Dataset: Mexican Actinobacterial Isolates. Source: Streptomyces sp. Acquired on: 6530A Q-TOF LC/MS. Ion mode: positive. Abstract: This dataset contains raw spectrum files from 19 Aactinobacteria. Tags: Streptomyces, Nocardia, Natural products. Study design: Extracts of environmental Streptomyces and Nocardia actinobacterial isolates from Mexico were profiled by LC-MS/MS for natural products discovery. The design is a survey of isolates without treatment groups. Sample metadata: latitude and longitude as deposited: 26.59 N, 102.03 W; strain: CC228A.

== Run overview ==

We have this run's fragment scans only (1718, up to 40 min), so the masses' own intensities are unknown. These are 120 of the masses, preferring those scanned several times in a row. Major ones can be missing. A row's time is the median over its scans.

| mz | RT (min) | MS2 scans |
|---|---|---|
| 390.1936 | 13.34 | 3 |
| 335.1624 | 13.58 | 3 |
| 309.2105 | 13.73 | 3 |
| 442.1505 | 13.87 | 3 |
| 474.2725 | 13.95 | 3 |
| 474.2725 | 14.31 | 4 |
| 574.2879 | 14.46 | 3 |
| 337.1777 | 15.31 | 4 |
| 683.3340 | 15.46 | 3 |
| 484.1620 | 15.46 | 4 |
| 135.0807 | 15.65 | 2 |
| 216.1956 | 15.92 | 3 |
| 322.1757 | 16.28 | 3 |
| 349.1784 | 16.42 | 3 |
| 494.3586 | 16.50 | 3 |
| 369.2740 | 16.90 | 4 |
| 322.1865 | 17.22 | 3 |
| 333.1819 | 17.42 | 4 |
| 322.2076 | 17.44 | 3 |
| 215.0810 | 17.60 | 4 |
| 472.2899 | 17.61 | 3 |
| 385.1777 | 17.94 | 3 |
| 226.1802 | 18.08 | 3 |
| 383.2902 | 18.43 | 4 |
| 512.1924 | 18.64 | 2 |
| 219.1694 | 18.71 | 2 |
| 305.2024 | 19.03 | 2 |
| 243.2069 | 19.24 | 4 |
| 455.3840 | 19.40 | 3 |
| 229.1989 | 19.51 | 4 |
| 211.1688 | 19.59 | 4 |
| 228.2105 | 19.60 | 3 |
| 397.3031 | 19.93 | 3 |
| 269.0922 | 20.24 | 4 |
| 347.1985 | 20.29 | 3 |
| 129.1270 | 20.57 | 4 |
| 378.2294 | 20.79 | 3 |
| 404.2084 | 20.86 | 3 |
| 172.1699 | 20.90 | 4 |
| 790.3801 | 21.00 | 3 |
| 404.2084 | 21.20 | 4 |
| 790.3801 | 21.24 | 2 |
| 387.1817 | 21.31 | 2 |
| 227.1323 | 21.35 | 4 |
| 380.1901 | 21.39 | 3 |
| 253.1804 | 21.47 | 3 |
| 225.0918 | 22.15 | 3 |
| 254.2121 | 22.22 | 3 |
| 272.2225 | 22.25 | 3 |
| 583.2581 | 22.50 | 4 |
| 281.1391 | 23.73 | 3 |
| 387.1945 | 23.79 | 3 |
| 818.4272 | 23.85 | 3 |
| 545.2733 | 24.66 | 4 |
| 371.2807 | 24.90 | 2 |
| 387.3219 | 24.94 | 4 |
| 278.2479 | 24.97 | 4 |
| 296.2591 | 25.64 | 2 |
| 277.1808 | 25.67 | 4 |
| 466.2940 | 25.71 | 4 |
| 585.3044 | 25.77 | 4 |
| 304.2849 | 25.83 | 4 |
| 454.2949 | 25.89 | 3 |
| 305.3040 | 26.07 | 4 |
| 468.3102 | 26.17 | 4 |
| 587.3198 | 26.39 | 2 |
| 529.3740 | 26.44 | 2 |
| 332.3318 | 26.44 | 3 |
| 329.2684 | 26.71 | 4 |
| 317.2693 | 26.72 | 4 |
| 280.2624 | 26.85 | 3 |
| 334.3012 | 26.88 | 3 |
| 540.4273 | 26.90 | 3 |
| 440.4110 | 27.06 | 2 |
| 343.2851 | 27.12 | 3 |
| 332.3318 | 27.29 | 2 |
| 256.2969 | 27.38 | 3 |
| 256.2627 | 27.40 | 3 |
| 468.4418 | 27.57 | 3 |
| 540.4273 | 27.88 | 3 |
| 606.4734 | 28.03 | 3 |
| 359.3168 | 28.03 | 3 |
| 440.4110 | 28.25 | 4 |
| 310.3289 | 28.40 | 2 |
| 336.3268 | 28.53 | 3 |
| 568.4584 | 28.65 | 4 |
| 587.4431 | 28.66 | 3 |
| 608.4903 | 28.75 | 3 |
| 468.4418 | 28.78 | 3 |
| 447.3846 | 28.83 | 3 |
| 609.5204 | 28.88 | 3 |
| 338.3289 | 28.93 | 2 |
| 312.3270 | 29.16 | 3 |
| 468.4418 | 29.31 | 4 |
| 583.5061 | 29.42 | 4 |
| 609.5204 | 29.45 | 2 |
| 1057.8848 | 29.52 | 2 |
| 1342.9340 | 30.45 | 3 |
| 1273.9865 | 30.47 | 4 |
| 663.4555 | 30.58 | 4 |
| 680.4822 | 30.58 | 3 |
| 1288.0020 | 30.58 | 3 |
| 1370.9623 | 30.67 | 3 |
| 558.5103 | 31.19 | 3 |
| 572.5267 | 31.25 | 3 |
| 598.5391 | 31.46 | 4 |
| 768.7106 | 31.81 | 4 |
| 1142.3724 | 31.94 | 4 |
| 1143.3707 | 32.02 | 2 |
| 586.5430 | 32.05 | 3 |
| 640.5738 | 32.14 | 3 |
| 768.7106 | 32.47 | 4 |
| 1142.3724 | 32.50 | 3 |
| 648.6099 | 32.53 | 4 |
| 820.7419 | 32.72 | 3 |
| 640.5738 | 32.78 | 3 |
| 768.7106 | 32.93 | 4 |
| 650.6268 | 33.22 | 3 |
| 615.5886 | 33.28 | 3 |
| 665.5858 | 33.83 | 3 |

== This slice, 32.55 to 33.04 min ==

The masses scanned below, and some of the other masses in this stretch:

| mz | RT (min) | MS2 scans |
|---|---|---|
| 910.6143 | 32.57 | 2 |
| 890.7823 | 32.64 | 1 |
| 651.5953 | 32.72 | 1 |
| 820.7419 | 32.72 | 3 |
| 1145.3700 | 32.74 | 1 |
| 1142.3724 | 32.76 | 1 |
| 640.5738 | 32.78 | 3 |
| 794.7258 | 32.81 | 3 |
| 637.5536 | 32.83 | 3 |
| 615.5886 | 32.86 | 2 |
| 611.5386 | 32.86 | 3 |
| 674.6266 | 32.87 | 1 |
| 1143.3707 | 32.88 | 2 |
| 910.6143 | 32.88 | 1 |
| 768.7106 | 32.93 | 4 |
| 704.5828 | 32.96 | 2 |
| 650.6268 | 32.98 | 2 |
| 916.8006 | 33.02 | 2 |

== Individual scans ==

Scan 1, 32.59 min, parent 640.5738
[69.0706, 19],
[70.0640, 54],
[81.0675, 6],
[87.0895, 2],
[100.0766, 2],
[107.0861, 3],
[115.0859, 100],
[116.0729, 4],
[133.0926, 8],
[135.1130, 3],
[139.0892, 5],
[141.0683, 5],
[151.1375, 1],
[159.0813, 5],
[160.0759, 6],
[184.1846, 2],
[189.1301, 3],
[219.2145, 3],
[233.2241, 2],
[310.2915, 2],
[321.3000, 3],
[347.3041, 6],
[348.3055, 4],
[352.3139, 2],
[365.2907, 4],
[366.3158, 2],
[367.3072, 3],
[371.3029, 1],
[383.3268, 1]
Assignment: Likely NAOrn 16:0/17:0, CCCCCCCCCCCCCCCC(=O)OC(CCCCCCCC)CCCCCCCC(=O)NC(CCCN)C(=O)O or a close isomer (C38H74N2O5, [M+H]+). Estimated probability 0.79. Class: Carboxylic acids and derivatives. What was isolated is the M+1 isotope of that ion.

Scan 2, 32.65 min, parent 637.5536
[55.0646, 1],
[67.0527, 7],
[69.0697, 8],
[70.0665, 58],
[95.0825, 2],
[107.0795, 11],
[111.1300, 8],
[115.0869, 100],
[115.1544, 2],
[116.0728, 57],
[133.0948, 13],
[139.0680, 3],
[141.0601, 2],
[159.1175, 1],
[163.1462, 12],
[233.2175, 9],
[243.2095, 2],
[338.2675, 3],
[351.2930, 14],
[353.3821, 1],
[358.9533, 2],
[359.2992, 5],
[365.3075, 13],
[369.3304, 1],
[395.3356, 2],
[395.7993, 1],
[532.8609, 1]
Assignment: Likely formula C38H72N2O5 ([M+H]+, ion C38H73N2O5+). Estimated probability 0.95.
Fragment ions:
365.3075 C23H41O3+
351.2930 C22H39O3+
163.1462 C7H19N2O2+
115.0869 C5H11N2O+
70.0665 C4H8N+
69.0697 C5H9+
67.0527 C5H7+

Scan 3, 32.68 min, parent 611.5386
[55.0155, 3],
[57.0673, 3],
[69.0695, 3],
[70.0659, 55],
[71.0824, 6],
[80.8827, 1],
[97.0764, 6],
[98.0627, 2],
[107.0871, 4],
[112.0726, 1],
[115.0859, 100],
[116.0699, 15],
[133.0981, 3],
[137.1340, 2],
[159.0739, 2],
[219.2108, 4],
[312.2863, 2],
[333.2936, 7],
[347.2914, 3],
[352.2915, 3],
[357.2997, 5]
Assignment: Likely formula C36H70N2O5 ([M+H]+, ion C36H71N2O5+). Estimated probability 0.95.
Candidates for C36H70N2O5 [M+H]+, with the chance of each:
9% CCCCCCCCCCCCCCCC(=O)OC(CCCCCCC)CCCCCCC(=O)NC(CCCN)C(=O)O
6% CCCCCCCCCCCCCCCC(=O)OC(CCCCCCCCCCCC)CC(=O)NC(CCCN)C(=O)O (in silico)
85% none of these
Fragment ions:
357.2997 C21H41O4+
333.2936 C21H37N2O+
219.2108 C16H27+
116.0699 C5H10NO2+
115.0859 C5H11N2O+
107.0871 C8H11+
97.0764 C5H9N2+
70.0659 C4H8N+

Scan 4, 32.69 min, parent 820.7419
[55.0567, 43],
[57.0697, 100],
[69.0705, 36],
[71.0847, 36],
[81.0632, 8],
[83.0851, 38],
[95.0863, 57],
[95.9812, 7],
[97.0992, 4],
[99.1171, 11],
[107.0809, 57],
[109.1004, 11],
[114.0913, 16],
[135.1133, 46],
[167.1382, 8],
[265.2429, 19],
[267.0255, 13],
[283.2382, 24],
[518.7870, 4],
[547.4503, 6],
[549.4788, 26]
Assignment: Best ion formula, uncertain: C51H98NO6+. Estimated probability 0.85. Class: Glycerolipids.
Fragment ions:
109.1004 C8H13+
99.1171 C7H15+
95.0863 C7H11+
83.0851 C6H11+
71.0847 C5H11+
69.0705 C5H9+
57.0697 C4H9+

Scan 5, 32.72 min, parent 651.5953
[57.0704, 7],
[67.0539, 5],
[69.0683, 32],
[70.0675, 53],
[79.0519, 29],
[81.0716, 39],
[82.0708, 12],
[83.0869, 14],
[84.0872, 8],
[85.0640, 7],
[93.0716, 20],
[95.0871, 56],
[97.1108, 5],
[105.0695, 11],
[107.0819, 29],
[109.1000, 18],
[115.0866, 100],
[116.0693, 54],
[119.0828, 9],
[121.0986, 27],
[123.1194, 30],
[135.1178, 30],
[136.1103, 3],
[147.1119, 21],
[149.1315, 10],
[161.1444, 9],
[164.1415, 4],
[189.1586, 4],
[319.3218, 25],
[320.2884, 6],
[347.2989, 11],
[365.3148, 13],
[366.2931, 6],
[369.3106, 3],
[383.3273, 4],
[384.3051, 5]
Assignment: Small ions: 135.1178 C10H15+, 116.0693 C5H10NO2+, 115.0866 C5H11N2O+, 95.0871 C7H11+, 93.0716 C7H9+, 83.0869 C6H11+, 81.0716 C6H9+, 69.0683 C5H9+, 57.0704 C4H9+. Formula: undetermined. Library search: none.

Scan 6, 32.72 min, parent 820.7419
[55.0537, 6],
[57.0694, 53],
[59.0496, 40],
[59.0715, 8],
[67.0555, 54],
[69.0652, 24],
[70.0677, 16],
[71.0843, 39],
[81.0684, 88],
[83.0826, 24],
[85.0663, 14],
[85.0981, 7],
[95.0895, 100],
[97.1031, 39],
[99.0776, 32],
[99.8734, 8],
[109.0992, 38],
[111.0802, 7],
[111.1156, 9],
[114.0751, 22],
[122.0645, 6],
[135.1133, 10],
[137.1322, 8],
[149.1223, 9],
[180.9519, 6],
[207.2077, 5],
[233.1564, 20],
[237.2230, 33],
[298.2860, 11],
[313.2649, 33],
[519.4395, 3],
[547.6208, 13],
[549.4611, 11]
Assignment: Best ion formula, uncertain: C51H98NO6+. Estimated probability 0.58.
Fragment ions:
547.6208 C39H79+
237.2230 C16H29O+
233.1564 C15H21O2+
137.1322 C10H17+
111.1156 C8H15+
111.0802 C7H11O+
97.1031 C7H13+
85.0663 C5H9O+
81.0684 C6H9+
71.0843 C5H11+
67.0555 C5H7+
59.0496 C3H7O+
57.0694 C4H9+
55.0537 C4H7+

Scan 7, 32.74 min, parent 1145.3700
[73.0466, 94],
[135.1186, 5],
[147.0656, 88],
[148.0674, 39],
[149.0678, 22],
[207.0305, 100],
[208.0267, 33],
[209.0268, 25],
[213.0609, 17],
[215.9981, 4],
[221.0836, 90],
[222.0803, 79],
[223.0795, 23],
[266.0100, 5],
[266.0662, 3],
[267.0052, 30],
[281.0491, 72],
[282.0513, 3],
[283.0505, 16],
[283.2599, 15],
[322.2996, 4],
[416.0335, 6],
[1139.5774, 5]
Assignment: Reads as siloxane background ion. Estimated probability 0.95.

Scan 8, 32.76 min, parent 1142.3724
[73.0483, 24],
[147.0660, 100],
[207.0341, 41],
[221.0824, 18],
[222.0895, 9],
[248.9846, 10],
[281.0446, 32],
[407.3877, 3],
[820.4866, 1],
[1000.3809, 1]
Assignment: Reads as siloxane background ion. Estimated probability 0.95.

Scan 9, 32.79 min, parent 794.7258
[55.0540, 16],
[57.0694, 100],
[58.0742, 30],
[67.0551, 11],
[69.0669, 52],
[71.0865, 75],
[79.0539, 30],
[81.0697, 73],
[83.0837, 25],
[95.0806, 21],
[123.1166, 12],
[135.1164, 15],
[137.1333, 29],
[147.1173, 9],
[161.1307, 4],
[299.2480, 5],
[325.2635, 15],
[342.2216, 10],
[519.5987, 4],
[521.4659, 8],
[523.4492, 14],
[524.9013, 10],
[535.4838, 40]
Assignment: Best ion formula, uncertain: C49H96NO6+.
Fragment ions:
147.1173 C11H15+
137.1333 C10H17+
135.1164 C10H15+
123.1166 C9H15+
83.0837 C6H11+
81.0697 C6H9+
79.0539 C6H7+
71.0865 C5H11+
67.0551 C5H7+
57.0694 C4H9+
55.0540 C4H7+

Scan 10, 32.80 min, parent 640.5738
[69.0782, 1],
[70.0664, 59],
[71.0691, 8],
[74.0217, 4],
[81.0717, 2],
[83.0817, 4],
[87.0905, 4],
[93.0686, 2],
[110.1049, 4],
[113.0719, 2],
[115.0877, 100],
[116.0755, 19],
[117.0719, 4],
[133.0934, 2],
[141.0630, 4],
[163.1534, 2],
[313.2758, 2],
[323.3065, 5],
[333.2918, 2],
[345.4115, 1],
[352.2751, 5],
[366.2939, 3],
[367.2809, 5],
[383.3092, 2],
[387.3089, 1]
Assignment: Small ions: 115.0877 C5H11N2O+, 70.0664 C4H8N+. Possible markers: 70.0664 (proline immonium). Formula: undetermined. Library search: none.

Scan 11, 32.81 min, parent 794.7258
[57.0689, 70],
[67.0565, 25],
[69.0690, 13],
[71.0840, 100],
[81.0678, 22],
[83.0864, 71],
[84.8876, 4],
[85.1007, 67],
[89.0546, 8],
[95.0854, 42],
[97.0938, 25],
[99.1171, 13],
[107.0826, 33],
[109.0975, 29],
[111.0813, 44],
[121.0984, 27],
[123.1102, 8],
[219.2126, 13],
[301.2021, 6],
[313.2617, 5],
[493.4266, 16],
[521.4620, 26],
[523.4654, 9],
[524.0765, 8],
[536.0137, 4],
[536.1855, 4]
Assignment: Best ion formula, uncertain: C49H96NO6+.
Fragment ions:
521.4620 C33H61O4+
493.4266 C31H57O4+
301.2021 C16H29O5+
219.2126 C16H27+
111.0813 C7H11O+
99.1171 C7H15+
95.0854 C7H11+
85.1007 C6H13+
83.0864 C6H11+
71.0840 C5H11+
69.0690 C5H9+
57.0689 C4H9+

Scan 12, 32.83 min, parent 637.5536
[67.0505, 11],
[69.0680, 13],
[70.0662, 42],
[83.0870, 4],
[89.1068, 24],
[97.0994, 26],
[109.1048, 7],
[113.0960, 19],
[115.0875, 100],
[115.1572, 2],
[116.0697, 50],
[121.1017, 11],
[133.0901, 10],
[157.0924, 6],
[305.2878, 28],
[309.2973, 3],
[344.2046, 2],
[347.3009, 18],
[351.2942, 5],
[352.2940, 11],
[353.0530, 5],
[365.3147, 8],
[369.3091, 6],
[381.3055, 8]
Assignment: Best ion formula, uncertain: C38H73N2O5+. Estimated probability 0.64.
Candidates for C38H72N2O5 [M+H]+, with the chance of each:
14% CCCCCCC=CCCCCCCCC(=O)OC(CCCCCCCC)CCCCCCCC(=O)NC(CCCN)C(=O)O
8% CCCCCCCCC=CCCCC(CCCCCCCC(=O)NC(CCCN)C(=O)O)OC(=O)CCCCCCCCCC
6% CCCCCC=CCCCCCCCC(=O)OC(CCCCCCCCC)CCCCCCCC(=O)NC(CCCN)C(=O)O
4% CCCCCCCCC=CCCCCCCCCCCCC(=O)OC(CCCC)CCCCCC(=O)NC(CCCN)C(=O)O
4% CCCCCCCCC=CCCCCCCCCCC(=O)OC(CCCCCC)CCCCCC(=O)NC(CCCN)C(=O)O
64% none of these
Fragment ions:
369.3091 C21H41N2O3+
365.3147 C22H41N2O2+
305.2878 C21H37O+
121.1017 C9H13+
116.0697 C5H10NO2+
115.0875 C5H11N2O+
113.0960 C7H13O+
97.0994 C7H13+
89.1068 C4H13N2+
83.0870 C6H11+
70.0662 C4H8N+

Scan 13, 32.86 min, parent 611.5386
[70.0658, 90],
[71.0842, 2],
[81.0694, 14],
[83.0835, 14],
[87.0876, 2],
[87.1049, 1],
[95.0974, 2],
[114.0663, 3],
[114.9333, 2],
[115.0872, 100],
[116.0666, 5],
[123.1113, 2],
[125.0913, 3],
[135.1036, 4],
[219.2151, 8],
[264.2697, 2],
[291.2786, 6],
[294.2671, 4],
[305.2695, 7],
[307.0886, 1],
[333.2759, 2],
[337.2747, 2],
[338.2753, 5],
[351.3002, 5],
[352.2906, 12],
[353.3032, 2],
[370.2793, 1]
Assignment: Best ion formula, uncertain: C36H71N2O5+. Estimated probability 0.69.
Fragment ions:
351.3002 C21H39N2O2+
305.2695 C17H37O4+
291.2786 C19H35N2+
115.0872 C5H11N2O+
81.0694 C6H9+
70.0658 C4H8N+

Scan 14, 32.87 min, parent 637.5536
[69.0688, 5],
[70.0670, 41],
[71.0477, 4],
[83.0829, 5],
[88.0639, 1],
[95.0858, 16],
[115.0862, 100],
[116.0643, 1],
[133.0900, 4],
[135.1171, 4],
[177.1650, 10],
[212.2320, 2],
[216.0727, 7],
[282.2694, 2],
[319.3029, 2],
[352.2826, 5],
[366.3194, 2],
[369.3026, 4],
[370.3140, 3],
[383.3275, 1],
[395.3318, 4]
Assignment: Likely formula C38H72N2O5 ([M+H]+, ion C38H73N2O5+). Estimated probability 0.92. Class: Carboxylic acids and derivatives.
Candidates for C38H72N2O5 [M+H]+, with the chance of each:
12% CCCCCCCCC=CCCCCCCCC(=O)OC(CCCCCCC)CCCCCCC(=O)NC(CCCN)C(=O)O
4% CCCCCCC=CCCCCCCCC(=O)OC(CCCCCCCC)CCCCCCCC(=O)NC(CCCN)C(=O)O
4% CCCCCCCCC=CCCCCCCCC(=O)OC(CCCCCCCCCCCC)CC(=O)NC(CCCN)C(=O)O (in silico)
3% CCCCCCCCC=CCCCCCCCCCC(=O)OC(CCCCCC)CCCCCC(=O)NC(CCCN)C(=O)O
77% none of these
Fragment ions:
369.3026 C22H41O4+
352.2826 C21H38NO3+
177.1650 C13H21+
135.1171 C10H15+
115.0862 C5H11N2O+
95.0858 C7H11+
70.0670 C4H8N+
69.0688 C5H9+

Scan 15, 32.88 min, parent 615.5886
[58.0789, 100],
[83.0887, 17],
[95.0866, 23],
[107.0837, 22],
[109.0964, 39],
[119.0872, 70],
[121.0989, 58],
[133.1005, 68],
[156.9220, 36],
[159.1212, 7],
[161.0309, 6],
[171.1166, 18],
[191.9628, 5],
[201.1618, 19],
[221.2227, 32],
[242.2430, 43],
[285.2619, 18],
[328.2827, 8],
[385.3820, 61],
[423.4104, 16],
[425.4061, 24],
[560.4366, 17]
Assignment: Tentatively the lipid CE 18:1 (C45H78O2, [M+H-2H2O]+). Estimated probability 0.63.
Fragment ions:
385.3820 C28H49+
201.1618 C15H21+
171.1166 C13H15+
133.1005 C10H13+
119.0872 C9H11+
107.0837 C8H11+
95.0866 C7H11+

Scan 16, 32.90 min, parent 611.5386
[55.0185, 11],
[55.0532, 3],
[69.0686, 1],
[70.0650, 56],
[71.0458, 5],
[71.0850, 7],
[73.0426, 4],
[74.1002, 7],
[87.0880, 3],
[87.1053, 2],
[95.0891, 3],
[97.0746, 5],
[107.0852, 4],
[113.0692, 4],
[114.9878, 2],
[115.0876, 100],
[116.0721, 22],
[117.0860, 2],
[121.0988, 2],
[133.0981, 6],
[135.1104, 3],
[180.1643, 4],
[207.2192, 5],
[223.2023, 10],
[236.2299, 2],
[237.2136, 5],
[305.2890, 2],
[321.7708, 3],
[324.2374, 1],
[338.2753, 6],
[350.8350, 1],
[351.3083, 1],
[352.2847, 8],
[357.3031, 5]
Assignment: Likely formula C36H70N2O5 ([M+H]+, ion C36H71N2O5+). Estimated probability 0.95.
Candidates for C36H70N2O5 [M+H]+, with the chance of each:
9% CCCCCCCCCCCCCCCC(=O)OC(CCCCCCC)CCCCCCC(=O)NC(CCCN)C(=O)O
6% CCCCCCCCCCCCCCCC(=O)OC(CCCCCCCCCCCC)CC(=O)NC(CCCN)C(=O)O (in silico)
85% none of these
Fragment ions:
357.3031 C21H41O4+
352.2847 C21H38NO3+
133.0981 C5H13N2O2+
116.0721 C5H10NO2+
115.0876 C5H11N2O+
113.0692 C5H9N2O+
97.0746 C5H9N2+
71.0850 C5H11+
70.0650 C4H8N+
55.0185 C3H3O+

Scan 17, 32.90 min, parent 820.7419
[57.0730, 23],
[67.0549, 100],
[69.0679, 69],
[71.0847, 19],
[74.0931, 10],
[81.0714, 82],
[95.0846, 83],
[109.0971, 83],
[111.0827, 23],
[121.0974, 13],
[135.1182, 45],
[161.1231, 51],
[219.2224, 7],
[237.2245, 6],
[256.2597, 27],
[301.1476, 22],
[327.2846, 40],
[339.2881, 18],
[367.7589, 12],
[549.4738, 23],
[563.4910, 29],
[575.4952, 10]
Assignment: Best ion formula, uncertain: C51H98NO6+. Estimated probability 0.79.
Fragment ions:
339.2881 C21H39O3+
135.1182 C10H15+
95.0846 C7H11+
81.0714 C6H9+
71.0847 C5H11+
67.0549 C5H7+

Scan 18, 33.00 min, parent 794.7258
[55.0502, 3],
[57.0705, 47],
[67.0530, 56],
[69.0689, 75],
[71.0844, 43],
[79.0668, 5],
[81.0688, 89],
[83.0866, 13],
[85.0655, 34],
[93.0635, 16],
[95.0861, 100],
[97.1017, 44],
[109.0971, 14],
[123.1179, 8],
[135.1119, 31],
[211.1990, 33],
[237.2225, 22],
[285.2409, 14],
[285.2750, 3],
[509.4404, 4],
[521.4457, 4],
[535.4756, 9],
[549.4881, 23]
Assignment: Likely formula C49H92O6 ([M+NH4]+, ion C49H96NO6+). Estimated probability 0.85.
Fragment ions:
549.4881 C35H65O4+
535.4756 C34H63O4+
285.2409 C17H33O3+
237.2225 C16H29O+
123.1179 C9H15+
97.1017 C7H13+
95.0861 C7H11+
85.0655 C5H9O+
83.0866 C6H11+
81.0688 C6H9+
71.0844 C5H11+
69.0689 C5H9+
67.0530 C5H7+
57.0705 C4H9+

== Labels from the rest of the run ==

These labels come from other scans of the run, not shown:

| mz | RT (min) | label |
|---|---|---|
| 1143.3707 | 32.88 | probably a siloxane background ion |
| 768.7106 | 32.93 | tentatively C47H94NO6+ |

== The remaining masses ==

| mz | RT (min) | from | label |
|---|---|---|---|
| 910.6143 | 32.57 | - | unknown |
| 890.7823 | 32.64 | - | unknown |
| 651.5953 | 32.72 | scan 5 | unknown |
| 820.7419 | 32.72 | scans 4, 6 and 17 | tentatively C51H98NO6+ |
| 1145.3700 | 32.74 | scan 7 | probably a siloxane background ion |
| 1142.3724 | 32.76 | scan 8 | probably a siloxane background ion |
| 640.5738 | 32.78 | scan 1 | perhaps an isotope peak of C38H75N2O5+ |
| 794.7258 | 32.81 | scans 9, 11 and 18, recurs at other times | probably C49H92O6 [M+NH4]+ (perhaps background, or a peak's tail) |
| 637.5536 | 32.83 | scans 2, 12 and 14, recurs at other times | probably C38H72N2O5 [M+H]+ (perhaps background, or a peak's tail) |
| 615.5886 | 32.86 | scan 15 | tentatively CE 18:1, C45H78O2 [M+H-2H2O]+ |
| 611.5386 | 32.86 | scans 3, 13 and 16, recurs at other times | probably C36H70N2O5 [M+H]+ (perhaps background, or a peak's tail) |
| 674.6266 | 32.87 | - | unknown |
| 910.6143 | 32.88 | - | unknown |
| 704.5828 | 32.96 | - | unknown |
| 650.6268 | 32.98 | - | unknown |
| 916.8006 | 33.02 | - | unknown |